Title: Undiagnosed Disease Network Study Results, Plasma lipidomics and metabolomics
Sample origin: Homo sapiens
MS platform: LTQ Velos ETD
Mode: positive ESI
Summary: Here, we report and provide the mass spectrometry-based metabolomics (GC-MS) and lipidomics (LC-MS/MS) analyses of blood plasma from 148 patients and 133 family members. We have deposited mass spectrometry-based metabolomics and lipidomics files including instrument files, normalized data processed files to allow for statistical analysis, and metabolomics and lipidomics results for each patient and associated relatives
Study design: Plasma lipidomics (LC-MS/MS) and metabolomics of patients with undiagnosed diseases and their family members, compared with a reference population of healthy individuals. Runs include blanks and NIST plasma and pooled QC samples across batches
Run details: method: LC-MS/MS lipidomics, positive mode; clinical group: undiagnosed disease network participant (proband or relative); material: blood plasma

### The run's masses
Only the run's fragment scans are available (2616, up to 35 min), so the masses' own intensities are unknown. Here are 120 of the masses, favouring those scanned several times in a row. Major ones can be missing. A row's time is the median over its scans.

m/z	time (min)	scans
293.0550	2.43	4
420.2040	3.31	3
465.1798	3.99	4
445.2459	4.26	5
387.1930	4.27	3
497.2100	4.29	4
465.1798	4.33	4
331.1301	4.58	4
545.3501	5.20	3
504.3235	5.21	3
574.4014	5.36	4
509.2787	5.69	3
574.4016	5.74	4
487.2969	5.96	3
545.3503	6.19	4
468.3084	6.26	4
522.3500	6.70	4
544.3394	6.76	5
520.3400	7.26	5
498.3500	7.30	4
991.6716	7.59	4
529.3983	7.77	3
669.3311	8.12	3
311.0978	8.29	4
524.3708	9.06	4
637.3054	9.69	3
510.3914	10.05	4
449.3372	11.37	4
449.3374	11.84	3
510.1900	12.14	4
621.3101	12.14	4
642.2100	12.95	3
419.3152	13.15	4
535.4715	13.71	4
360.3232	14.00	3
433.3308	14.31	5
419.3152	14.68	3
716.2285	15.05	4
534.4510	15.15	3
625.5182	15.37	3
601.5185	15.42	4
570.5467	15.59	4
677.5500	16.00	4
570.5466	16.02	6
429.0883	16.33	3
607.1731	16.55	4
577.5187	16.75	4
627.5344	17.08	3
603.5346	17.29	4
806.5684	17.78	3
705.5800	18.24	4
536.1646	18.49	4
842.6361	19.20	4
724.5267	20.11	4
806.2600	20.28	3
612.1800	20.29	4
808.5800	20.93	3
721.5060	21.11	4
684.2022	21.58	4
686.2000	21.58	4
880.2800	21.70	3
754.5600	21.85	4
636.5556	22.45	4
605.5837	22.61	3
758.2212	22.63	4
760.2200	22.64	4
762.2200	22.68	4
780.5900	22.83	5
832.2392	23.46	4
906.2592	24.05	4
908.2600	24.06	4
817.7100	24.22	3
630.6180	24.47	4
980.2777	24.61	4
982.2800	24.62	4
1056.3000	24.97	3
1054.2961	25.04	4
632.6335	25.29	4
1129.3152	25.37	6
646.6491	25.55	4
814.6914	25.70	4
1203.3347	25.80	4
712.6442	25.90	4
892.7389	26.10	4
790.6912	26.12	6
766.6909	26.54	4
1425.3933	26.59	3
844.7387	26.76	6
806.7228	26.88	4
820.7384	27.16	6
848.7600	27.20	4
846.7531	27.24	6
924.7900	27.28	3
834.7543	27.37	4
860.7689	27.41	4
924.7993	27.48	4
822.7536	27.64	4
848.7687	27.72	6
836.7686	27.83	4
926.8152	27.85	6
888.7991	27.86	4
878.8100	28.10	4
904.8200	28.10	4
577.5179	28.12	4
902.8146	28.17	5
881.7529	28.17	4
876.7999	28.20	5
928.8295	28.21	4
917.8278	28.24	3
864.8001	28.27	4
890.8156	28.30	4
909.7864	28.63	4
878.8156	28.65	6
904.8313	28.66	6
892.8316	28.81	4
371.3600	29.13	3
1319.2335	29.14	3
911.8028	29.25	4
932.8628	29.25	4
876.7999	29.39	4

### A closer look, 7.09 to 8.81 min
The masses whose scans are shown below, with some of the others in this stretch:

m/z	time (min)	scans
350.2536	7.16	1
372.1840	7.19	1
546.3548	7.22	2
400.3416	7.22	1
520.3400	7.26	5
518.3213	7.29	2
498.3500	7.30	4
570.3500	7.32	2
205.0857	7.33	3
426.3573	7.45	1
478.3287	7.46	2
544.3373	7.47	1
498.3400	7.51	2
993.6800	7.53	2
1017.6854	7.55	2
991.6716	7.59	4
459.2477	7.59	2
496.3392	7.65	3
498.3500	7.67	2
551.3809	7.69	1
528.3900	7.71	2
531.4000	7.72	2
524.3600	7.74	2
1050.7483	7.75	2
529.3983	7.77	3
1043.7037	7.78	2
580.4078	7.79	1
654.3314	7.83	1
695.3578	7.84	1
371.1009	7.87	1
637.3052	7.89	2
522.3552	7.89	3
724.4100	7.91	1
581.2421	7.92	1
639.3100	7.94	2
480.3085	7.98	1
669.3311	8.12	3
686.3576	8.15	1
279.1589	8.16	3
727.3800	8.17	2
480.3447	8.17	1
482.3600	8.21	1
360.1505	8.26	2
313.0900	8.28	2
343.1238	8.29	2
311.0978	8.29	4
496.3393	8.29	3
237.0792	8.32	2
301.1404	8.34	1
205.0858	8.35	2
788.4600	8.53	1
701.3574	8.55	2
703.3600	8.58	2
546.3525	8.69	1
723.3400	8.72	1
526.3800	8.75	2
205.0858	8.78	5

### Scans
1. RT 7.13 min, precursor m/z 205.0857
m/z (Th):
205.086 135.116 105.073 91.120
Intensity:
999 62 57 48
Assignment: Best ion formula, uncertain: C12H13O3+. This scan alone may not settle the call.

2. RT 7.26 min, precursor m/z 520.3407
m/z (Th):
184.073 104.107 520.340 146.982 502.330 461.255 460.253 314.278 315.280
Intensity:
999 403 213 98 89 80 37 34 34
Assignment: A weak lead: LPC 18:2, C26H50NO7P, [M+H]+.
Peak formulas, by exact mass:
  104.107: C5H14NO+
  184.073: C5H15NO4P+
  502.330: C26H49NO6P+
  520.340: C26H51NO7P+ (precursor)

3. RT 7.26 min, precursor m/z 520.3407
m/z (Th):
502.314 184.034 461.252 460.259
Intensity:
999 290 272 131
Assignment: Best ion formula, uncertain: C26H51NO7P+. This scan alone may not settle the call. Some main peaks are unassigned, so the spectrum may be mixed.

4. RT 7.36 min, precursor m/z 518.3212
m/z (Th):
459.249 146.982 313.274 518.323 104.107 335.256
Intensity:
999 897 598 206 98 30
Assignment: A weak lead: LPC 16:0, C24H50NO7P, [M+Na]+.
Peak formulas, by exact mass:
  104.107: C5H14NO+
  146.982: C2H5NaO4P+
  313.274: C19H37O3+
  459.249: C21H41NaO7P+
  518.323: C24H50NNaO7P+ (precursor)

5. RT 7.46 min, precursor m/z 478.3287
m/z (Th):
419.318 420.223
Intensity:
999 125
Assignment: A weak lead: LPC O-16:2, C24H48NO6P, [M+H]+. This scan alone may not settle the call.

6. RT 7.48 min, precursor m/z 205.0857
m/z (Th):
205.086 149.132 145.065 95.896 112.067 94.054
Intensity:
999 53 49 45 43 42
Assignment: Best ion formula, uncertain: C12H13O3+.

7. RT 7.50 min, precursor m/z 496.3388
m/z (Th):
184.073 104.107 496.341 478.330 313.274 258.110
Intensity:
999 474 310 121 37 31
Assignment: Level 3: LPC 16:0 | C24H50NO7P | [M+H]+.
Peak formulas, by exact mass:
  104.107: C5H14NO+
  184.073: C5H15NO4P+
  478.330: C24H49NO6P+
  496.341: C24H51NO7P+ (precursor)

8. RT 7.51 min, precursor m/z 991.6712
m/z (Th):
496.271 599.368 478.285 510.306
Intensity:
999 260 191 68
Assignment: Comes out with scan 7, and together they fit one molecule, C24H50NO7P, as [M+H]+ there and [2M+H]+ here. That would make the ion C48H101N2O14P2+.
Peak formulas, by exact mass:
  478.285: C23H46NO5P2+
  599.368: C27H56N2O10P+

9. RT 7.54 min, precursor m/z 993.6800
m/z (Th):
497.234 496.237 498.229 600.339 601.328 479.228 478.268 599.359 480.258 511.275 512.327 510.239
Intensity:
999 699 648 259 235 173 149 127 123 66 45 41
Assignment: Best ion formula, uncertain: C48H101N2O14P2+. What was isolated is the M+2 isotope of that ion.

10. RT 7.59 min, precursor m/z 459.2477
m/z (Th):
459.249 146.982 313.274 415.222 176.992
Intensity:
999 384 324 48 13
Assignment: Tentatively C=COP(=O)(O)OCC(O)COC(=O)CCCCCCCCCCCCCCC or a related isomer (C21H41O7P, [M+Na]+). Likely class: Glycerophospholipids.
Peak formulas, by exact mass:
  146.982: C2H5NaO4P+
  313.274: C19H37O3+
  415.222: C19H37NaO6P+
  459.249: C21H41NaO7P+ (precursor)
Candidates for C21H41O7P [M+Na]+, with the chance of each:
  25% C=COP(=O)(O)OCC(O)COC(=O)CCCCCCCCCCCCCCC
  10% CCCCCCCCCCCCCCCC(=O)OCC(O)COP1(=O)OCCO1 (in silico)
  65% none of these

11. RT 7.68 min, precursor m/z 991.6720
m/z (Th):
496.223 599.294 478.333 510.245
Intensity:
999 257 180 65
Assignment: Comes out with scan 7, and the two masses fit one molecule, C24H50NO7P, as [M+H]+ there and [2M+H]+ here. The ion is then C48H101N2O14P2+.
Peak formulas, by exact mass:
  478.333: C31H44NO3+
  599.294: C23H53O13P2+

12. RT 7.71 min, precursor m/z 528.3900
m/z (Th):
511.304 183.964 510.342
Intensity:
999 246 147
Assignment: Best ion formula, uncertain: C29H54NO7+. This scan alone may not settle the call. Some main peaks are unassigned, so the spectrum may be mixed.

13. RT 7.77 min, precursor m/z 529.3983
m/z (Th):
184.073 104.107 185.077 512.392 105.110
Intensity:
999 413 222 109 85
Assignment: By mass alone: 104.107 C5H14NO+. Possible markers: 104.107 (choline). Formula candidates: C25H58N2O7P+, score 0.12.

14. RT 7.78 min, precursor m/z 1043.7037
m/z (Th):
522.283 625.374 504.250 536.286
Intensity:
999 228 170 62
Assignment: The ion is C52H105N2O14P2+. This scan alone may not settle the call. Some main peaks are unassigned, so the spectrum may be mixed.

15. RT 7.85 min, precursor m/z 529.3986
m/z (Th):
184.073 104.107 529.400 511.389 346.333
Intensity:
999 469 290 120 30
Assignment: Precursor loses H2O to 511.389. Formula candidates: C32H53N2O4+, score 0.80; C25H58N2O7P+, score 0.18. Top candidate: [M+H]+ of C32H52N2O4. If C32H53N2O4+: peaks explained: 511.389 C32H51N2O3+, 104.107 C5H14NO+.

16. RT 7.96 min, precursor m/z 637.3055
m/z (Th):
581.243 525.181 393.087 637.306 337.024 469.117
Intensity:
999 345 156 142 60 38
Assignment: Best ion formula, uncertain: C33H51O8P2+. This ion alone may not settle the call.
Peak formulas, by exact mass:
  337.024: C11H15O8P2+
  393.087: C15H23O8P2+
  525.181: C25H35O8P2+
  581.243: C29H43O8P2+
  637.306: C33H51O8P2+ (precursor)

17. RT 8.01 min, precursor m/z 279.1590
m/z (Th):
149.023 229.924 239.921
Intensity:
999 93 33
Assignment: Likely formula C16H22O4 ([M+H]+, ion C16H23O4+). Likely class: Benzene and substituted derivatives.
Peak formulas, by exact mass:
  149.023: C8H5O3+

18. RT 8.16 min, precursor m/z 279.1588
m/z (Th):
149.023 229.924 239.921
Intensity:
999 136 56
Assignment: Likely formula C16H22O4 ([M+H]+, ion C16H23O4+). Likely class: Benzene and substituted derivatives.
Peak formulas, by exact mass:
  149.023: C8H5O3+

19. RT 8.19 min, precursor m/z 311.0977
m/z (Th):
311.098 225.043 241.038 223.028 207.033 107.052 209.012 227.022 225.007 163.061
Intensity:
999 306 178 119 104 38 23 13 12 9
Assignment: Reads as siloxane background ion.

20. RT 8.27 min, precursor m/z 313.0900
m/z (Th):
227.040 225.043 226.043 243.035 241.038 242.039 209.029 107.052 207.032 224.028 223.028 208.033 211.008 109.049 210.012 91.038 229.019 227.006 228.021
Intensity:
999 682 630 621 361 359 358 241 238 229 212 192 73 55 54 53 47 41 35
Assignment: By mass alone: 109.049 C3H9O4+, 91.038 C3H7O3+.

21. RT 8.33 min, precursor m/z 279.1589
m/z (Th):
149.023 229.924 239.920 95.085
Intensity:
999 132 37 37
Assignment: Likely formula C16H22O4 ([M+H]+, ion C16H23O4+).
Peak formulas, by exact mass:
  149.023: C8H5O3+

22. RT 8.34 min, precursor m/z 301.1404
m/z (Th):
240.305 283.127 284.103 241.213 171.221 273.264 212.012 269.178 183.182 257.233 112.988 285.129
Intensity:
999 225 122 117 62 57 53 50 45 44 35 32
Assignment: The ion is C16H22NaO4+. This ion alone may not settle the call. Some main peaks are unassigned, so the spectrum may be mixed.

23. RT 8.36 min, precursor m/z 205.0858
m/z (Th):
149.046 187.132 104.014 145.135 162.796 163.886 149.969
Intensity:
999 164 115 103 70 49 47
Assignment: Reads as siloxane background ion. This scan alone may not settle the call.

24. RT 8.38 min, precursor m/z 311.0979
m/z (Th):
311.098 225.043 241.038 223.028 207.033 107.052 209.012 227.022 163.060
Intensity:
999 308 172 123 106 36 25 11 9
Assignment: Reads as siloxane background ion.

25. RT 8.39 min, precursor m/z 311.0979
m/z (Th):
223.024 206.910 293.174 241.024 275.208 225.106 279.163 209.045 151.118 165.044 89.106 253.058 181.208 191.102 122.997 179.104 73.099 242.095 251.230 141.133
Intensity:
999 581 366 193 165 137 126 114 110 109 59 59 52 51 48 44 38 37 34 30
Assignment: Reads as siloxane background ion. This scan alone may not settle the call.

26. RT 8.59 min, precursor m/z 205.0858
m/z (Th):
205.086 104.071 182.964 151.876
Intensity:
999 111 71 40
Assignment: Best ion formula, uncertain: C12H13O3+.

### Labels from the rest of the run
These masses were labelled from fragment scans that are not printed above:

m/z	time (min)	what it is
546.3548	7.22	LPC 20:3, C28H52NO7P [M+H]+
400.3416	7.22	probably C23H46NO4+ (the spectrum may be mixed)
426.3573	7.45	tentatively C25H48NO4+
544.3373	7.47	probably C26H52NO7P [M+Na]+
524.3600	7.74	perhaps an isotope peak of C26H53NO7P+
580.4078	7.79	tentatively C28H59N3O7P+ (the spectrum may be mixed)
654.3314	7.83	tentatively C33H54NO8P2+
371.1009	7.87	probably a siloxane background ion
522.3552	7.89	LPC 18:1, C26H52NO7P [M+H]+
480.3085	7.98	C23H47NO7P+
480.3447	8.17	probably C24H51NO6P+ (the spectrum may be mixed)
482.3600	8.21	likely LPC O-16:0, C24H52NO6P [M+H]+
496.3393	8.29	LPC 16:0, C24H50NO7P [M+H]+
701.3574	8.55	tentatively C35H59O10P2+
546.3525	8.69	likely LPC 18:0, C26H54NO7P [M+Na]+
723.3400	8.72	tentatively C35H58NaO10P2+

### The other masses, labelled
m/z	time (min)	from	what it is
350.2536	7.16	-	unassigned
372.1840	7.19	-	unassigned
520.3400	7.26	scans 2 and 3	tentatively LPC 18:2, C26H50NO7P [M+H]+
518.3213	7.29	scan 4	tentatively LPC 16:0, C24H50NO7P [M+Na]+
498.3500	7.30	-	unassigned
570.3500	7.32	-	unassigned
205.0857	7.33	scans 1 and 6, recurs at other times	tentatively C12H13O3+ (perhaps background, or a peak's tail)
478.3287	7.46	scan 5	tentatively LPC O-16:2, C24H48NO6P [M+H]+
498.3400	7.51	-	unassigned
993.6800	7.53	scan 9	perhaps an isotope peak of C48H101N2O14P2+
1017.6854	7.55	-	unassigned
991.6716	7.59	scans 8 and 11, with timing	probably [2M+H]+ of the molecule that gives 496.3392 (LPC 16:0)
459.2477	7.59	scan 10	tentatively C=COP(=O)(O)OCC(O)COC(=O)CCCCCCCCCCCCCCC or an isomer, C21H41O7P [M+Na]+
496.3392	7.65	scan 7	LPC 16:0, C24H50NO7P [M+H]+
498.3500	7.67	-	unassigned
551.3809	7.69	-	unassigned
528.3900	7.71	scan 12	tentatively C29H54NO7+ (the spectrum may be mixed)
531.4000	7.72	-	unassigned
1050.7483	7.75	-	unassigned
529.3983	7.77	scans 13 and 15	unassigned
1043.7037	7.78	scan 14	probably C52H105N2O14P2+ (the spectrum may be mixed)
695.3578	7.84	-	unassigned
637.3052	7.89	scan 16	tentatively C33H51O8P2+
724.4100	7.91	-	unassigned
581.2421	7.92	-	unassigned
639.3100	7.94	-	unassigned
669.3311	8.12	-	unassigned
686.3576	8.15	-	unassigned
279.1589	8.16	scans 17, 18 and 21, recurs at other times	probably C16H22O4 [M+H]+ (perhaps background, or a peak's tail)
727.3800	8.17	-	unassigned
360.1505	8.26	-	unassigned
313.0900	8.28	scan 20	unassigned
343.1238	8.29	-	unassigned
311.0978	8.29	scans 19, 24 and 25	probably a siloxane background ion
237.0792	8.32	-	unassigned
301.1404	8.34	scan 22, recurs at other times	probably C16H22NaO4+ (the spectrum may be mixed) (perhaps background, or a peak's tail)
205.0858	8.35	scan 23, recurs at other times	probably a siloxane background ion (perhaps background, or a peak's tail)
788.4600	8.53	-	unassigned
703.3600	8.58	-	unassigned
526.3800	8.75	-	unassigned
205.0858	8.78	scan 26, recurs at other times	tentatively C12H13O3+ (perhaps background, or a peak's tail)

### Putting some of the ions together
- At 7.65 min, 2 masses probably come from one molecule, LPC 16:0 (C24H50NO7P): 496.3392 [M+H]+ and 991.6716 [2M+H]+.